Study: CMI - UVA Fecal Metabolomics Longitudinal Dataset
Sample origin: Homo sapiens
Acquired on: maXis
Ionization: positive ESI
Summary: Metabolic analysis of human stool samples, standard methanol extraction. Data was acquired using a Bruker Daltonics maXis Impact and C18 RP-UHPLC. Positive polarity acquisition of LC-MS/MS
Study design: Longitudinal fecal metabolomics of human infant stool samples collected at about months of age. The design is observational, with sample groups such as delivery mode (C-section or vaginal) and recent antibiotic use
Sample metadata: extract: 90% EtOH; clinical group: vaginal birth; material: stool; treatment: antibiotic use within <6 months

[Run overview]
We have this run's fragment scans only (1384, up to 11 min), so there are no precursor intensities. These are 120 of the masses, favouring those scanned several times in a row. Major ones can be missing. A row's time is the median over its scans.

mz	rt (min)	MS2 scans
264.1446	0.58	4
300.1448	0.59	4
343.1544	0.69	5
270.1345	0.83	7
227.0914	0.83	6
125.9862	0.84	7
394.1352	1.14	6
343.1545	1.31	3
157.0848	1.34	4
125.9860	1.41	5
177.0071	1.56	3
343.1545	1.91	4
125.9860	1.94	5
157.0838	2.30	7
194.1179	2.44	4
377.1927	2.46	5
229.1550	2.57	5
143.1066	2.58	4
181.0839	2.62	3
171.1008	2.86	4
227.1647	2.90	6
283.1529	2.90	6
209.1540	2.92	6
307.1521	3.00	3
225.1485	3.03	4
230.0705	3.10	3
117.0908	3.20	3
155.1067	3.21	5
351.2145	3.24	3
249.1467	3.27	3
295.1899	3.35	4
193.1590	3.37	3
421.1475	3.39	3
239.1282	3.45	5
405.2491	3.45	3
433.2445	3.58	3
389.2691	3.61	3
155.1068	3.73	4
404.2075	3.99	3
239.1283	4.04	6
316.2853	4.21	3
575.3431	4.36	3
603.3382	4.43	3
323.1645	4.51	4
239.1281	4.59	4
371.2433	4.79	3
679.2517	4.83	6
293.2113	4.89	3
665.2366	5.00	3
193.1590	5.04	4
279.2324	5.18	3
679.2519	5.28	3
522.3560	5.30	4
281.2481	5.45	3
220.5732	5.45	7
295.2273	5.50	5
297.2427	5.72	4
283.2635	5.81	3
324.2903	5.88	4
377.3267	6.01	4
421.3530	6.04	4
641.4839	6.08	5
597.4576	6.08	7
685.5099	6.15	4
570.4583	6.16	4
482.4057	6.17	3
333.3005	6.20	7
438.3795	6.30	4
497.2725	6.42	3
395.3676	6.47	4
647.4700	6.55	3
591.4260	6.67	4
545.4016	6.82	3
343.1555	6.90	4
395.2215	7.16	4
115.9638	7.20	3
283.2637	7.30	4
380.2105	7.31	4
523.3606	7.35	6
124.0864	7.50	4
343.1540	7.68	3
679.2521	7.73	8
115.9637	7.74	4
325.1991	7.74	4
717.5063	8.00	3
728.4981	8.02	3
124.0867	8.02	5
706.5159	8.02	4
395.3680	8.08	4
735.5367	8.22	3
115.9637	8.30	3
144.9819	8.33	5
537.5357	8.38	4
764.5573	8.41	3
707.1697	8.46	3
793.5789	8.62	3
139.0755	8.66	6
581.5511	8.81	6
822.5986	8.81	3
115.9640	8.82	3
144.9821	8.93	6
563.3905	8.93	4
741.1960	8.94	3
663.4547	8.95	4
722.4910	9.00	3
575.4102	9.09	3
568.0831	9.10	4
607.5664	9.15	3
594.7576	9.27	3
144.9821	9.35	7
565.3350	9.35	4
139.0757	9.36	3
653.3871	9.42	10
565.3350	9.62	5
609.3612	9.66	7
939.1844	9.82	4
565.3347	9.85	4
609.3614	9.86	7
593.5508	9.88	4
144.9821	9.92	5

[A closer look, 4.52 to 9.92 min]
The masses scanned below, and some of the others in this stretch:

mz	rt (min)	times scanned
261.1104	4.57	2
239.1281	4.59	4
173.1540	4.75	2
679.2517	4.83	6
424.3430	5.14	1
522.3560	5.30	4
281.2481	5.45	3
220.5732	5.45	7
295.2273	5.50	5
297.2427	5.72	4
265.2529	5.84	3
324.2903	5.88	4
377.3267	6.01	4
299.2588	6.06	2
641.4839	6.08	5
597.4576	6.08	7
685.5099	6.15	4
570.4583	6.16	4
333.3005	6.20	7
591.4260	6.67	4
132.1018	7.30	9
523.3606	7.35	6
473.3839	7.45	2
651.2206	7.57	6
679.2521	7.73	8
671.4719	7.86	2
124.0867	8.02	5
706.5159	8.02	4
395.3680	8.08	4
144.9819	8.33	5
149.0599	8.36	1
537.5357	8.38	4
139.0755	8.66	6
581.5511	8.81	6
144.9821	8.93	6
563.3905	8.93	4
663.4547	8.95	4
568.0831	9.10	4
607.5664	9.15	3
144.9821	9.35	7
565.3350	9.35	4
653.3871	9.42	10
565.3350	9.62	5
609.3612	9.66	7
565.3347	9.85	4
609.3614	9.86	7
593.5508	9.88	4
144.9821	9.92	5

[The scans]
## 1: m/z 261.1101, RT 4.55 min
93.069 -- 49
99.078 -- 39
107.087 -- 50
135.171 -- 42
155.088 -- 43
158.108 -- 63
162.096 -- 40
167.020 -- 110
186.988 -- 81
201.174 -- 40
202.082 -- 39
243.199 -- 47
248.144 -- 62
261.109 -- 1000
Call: Best ion formula, uncertain: C13H18NaO4+. This scan alone may not settle the call.

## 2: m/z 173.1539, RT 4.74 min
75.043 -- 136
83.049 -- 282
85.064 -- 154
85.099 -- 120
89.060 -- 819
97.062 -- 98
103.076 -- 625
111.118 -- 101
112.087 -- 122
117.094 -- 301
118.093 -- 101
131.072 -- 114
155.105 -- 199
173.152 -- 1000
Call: C10H21O2+; most likely C10H20O2 as [M+H]+. No structure assigned. This scan alone may not settle the call.
Annotated peaks: 173.152 precursor; 111.118 C8H15+ (C2H6O2 lost); 103.076 C5H11O2+ (C5H10 lost); 85.064 C5H9O+ (C5H12O lost); 83.049 C5H7O+
Ranked candidates for C10H20O2 [M+H]+: Methyl nonanoate, CCCCCCCCC(=O)OC (0.36); Capric acid, CCCCCCCCCC(=O)O (0.19); something else (0.45)

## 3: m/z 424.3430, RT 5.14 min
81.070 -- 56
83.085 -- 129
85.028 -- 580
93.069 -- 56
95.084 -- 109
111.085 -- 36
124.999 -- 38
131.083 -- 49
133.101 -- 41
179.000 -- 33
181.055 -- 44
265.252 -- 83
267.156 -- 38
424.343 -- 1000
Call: Ion formula C25H46NO4+; adduct and structure open. Likely class: Fatty Acyls.
Annotated peaks: 424.343 precursor; 265.252 C18H33O+; 133.101 C10H13+; 93.069 C7H9+; 85.028 C4H5O2+; 83.085 C6H11+; 81.070 C6H9+

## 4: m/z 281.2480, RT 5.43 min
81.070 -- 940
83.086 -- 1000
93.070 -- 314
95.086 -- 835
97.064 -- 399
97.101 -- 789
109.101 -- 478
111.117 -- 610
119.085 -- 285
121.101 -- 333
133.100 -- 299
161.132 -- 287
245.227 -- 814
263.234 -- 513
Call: Ion formula C18H33O2+; adduct and structure open. Likely class: Fatty Acyls.
Annotated peaks: 245.227 C18H29+ (2 H2O lost); 133.100 C10H13+; 121.101 C9H13+; 119.085 C9H11+; 111.117 C8H15+; 109.101 C8H13+; 97.101 C7H13+; 97.064 C6H9O+; 95.086 C7H11+; 93.070 C7H9+; 83.086 C6H11+; 81.070 C6H9+

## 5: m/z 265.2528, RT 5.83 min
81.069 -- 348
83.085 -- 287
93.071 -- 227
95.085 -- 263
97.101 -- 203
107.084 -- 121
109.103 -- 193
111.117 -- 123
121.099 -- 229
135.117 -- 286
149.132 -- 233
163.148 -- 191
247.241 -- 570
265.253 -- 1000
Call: Ion formula C18H33O+; adduct and structure open. Likely class: Fatty Acyls.
Annotated peaks: 265.253 precursor; 247.241 C18H31+ (H2O lost); 163.148 C12H19+; 149.132 C11H17+; 135.117 C10H15+; 111.117 C8H15+; 97.101 C7H13+; 95.085 C7H11+; 83.085 C6H11+; 81.069 C6H9+

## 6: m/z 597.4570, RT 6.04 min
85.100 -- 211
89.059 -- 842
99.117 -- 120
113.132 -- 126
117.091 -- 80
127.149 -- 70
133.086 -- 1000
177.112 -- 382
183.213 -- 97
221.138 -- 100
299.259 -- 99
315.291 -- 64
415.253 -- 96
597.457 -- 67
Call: C31H65O10+; most likely C31H64O10 as [M+H]+. No structure assigned. Likely class: Organooxygen compounds.
Annotated peaks: 597.457 precursor; 415.253 C18H39O10+; 315.291 C19H39O3+; 299.259 C18H35O3+; 221.138 C10H21O5+; 177.112 C8H17O4+; 133.086 C6H13O3+; 127.149 C9H19+; 117.091 C6H13O2+; 113.132 C8H17+; 99.117 C7H15+; 89.059 C4H9O2+; 85.100 C6H13+
Ranked candidates for C31H64O10 [M+H]+: CCCCCCCCCCCCCOCCOCCOCCOCCOCCOCCOCCOCCOCCO (0.26); CC(C)CCCCCCCCCCOCCOCCOCCOCCOCCOCCOCCOCCOCCO (0.04); CCCCCCCCCCC(C)COCCOCCOCCOCCOCCOCCOCCOCCOCCO (0.03); something else (0.67)

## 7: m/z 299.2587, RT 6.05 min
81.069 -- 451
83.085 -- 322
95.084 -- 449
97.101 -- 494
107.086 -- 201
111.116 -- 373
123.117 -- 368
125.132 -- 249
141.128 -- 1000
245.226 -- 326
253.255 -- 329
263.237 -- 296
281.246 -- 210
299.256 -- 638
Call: Ion formula C18H35O3+; adduct and structure open.
Annotated peaks: 299.256 precursor; 281.246 C18H33O2+ (H2O lost); 263.237 C18H31O+ (2 H2O lost); 245.226 C18H29+ (3 H2O lost); 141.128 C9H17O+; 125.132 C9H17+; 123.117 C9H15+; 111.116 C8H15+; 107.086 C8H11+; 97.101 C7H13+; 95.084 C7H11+; 83.085 C6H11+; 81.069 C6H9+

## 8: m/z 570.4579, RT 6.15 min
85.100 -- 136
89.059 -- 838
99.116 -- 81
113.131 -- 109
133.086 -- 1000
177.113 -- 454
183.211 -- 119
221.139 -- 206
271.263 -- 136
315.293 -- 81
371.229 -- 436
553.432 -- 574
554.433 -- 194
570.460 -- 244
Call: Level 3: related to the [M+NH4]+ ion of Polidocanol, CCCCCCCCCCCCOCCOCCOCCOCCOCCOCCOCCOCCOCCO, with -CH2O (-30.0106 Da). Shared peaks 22, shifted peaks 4. Ion C29H64NO9+, neutral C29H60O9. The formula is firmer than the structure.
Annotated peaks: 570.460 precursor; 553.432 C29H61O9+ (NH3 lost); 371.229 C16H35O9+; 271.263 C17H35O2+; 221.139 C10H21O5+; 183.211 C13H27+; 177.113 C8H17O4+; 133.086 C6H13O3+; 99.116 C7H15+; 89.059 C4H9O2+

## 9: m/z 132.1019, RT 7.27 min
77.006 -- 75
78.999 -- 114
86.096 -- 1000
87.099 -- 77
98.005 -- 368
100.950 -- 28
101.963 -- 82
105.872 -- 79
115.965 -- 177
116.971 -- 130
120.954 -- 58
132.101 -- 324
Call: C6H14NO2+; most likely C6H13NO2 as [M+H]+. No structure assigned. Likely class: Carboxylic acids and derivatives.
Annotated peaks: 132.101 precursor; 86.096 C5H12N+ (CH2O2 lost)
Ranked candidates for C6H13NO2 [M+H]+: Leucine, CC(C)CC(N)C(=O)O (0.50); Isoleucine, CCC(C)C(N)C(=O)O (0.07); something else (0.43)

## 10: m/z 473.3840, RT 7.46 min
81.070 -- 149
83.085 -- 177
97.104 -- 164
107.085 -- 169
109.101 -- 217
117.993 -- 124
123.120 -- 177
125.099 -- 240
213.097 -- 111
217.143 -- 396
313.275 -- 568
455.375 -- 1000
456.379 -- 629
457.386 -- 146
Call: Best ion formula, uncertain: C27H53O6+.
Annotated peaks: 455.375 C27H51O5+ (H2O lost); 313.275 C19H37O3+; 217.143 C11H21O4+; 109.101 C8H13+; 107.085 C8H11+; 83.085 C6H11+; 81.070 C6H9+

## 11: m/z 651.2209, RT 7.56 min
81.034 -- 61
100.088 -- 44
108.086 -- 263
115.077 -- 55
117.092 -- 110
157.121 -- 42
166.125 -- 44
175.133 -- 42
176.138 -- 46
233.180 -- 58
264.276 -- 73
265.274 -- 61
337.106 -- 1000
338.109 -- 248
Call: Ion formula C36H36NaO10+; adduct and structure open.
Annotated peaks: 175.133 C9H19O3+; 157.121 C9H17O2+; 81.034 C5H5O+

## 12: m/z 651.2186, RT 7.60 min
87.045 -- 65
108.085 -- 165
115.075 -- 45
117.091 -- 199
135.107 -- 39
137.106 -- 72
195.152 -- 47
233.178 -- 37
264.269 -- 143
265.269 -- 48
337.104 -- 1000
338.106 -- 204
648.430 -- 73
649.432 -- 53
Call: Ion formula C36H36NaO10+; adduct and structure open.
Annotated peaks: 337.104 C18H18NaO5+; 117.091 C6H13O2+; 115.075 C6H11O2+; 87.045 C4H7O2+

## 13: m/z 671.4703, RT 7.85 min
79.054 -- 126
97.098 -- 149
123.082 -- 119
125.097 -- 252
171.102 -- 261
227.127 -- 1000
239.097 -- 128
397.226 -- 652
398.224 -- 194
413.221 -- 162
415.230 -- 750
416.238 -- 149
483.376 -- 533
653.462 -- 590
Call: Best ion formula, uncertain: C37H67O10+.
Annotated peaks: 653.462 C37H65O9+ (H2O lost); 416.238 C21H36O8+•; 415.230 C21H35O8+; 227.127 C12H19O4+; 171.102 C9H15O3+; 125.097 C8H13O+; 79.054 C6H7+

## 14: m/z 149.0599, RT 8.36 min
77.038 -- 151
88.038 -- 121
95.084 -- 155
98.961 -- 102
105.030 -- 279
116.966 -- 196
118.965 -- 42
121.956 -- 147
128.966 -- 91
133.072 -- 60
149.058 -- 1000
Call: Ion formula C9H9O2+; adduct and structure open.

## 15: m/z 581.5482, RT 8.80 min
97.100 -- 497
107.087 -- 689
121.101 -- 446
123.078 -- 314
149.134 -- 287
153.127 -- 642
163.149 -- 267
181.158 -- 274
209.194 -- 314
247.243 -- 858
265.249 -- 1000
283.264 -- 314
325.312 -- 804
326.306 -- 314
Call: Best ion formula, uncertain: C37H73O4+.

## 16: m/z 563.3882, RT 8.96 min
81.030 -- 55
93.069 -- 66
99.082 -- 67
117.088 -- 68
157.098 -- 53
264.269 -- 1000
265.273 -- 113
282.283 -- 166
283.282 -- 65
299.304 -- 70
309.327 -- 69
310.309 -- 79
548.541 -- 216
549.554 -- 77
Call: Fragments with one fitting formula: 93.069 C7H9+. No confident formula. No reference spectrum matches.

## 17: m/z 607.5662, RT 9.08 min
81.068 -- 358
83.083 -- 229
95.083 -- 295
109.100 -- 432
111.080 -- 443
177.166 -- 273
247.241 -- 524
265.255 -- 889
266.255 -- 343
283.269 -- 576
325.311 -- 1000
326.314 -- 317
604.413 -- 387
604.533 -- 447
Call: Ion formula C39H75O4+; adduct and structure open. Some main peaks are unassigned, so the spectrum may be mixed.

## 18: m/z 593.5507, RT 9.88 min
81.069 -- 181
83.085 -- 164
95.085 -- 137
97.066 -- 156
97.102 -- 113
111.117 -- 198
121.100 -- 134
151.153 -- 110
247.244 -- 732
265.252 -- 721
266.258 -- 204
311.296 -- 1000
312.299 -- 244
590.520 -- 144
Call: Ion formula C38H73O4+; adduct and structure open. Likely class: Fatty Acyls.
Annotated peaks: 311.296 C20H39O2+; 265.252 C18H33O+; 121.100 C9H13+; 111.117 C8H15+; 95.085 C7H11+; 83.085 C6H11+; 81.069 C6H9+

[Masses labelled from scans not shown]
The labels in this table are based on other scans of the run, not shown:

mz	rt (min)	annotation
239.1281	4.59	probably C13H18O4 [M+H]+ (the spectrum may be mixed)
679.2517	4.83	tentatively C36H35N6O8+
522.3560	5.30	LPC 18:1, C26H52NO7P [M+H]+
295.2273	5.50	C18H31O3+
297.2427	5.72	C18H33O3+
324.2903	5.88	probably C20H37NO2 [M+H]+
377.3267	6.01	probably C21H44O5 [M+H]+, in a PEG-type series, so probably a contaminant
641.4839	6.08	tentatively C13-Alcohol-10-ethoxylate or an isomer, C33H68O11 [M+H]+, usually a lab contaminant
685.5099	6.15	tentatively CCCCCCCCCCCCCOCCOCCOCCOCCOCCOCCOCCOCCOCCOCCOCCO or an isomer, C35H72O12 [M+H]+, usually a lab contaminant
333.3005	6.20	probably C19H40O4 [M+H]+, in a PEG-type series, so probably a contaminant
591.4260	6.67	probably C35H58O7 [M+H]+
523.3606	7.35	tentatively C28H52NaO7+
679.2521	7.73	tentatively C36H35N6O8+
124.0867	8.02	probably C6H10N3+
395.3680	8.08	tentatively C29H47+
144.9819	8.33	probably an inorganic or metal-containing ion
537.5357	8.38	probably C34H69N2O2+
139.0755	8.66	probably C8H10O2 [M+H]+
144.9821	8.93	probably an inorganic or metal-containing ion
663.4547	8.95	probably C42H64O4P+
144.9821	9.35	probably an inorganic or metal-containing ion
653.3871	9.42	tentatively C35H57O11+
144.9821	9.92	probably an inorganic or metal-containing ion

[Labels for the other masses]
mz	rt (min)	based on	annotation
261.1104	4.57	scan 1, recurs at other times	tentatively C13H18NaO4+ (perhaps background, or a peak's tail)
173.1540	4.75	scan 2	probably C10H20O2 [M+H]+
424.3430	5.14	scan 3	C25H46NO4+
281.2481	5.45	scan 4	C18H33O2+
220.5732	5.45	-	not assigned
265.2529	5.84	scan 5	C18H33O+
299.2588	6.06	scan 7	C18H35O3+
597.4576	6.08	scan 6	probably C31H64O10 [M+H]+, in a PEG-type series, so probably a contaminant
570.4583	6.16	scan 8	probably C29H60O9 [M+NH4]+, in a PEG-type series, so probably a contaminant
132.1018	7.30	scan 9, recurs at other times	probably C6H13NO2 [M+H]+ (perhaps background, or a peak's tail)
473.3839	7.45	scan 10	tentatively C27H53O6+
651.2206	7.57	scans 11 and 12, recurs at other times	C36H36NaO10+ (perhaps background, or a peak's tail)
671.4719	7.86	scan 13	tentatively C37H67O10+
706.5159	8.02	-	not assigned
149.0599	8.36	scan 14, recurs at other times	probably C9H9O2+ (perhaps background, or a peak's tail)
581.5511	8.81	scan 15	tentatively C37H73O4+
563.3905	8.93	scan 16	not assigned
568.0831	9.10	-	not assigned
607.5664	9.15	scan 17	probably C39H75O4+ (the spectrum may be mixed)
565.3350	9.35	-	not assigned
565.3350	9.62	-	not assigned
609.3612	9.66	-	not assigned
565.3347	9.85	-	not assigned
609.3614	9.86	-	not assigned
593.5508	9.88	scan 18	C38H73O4+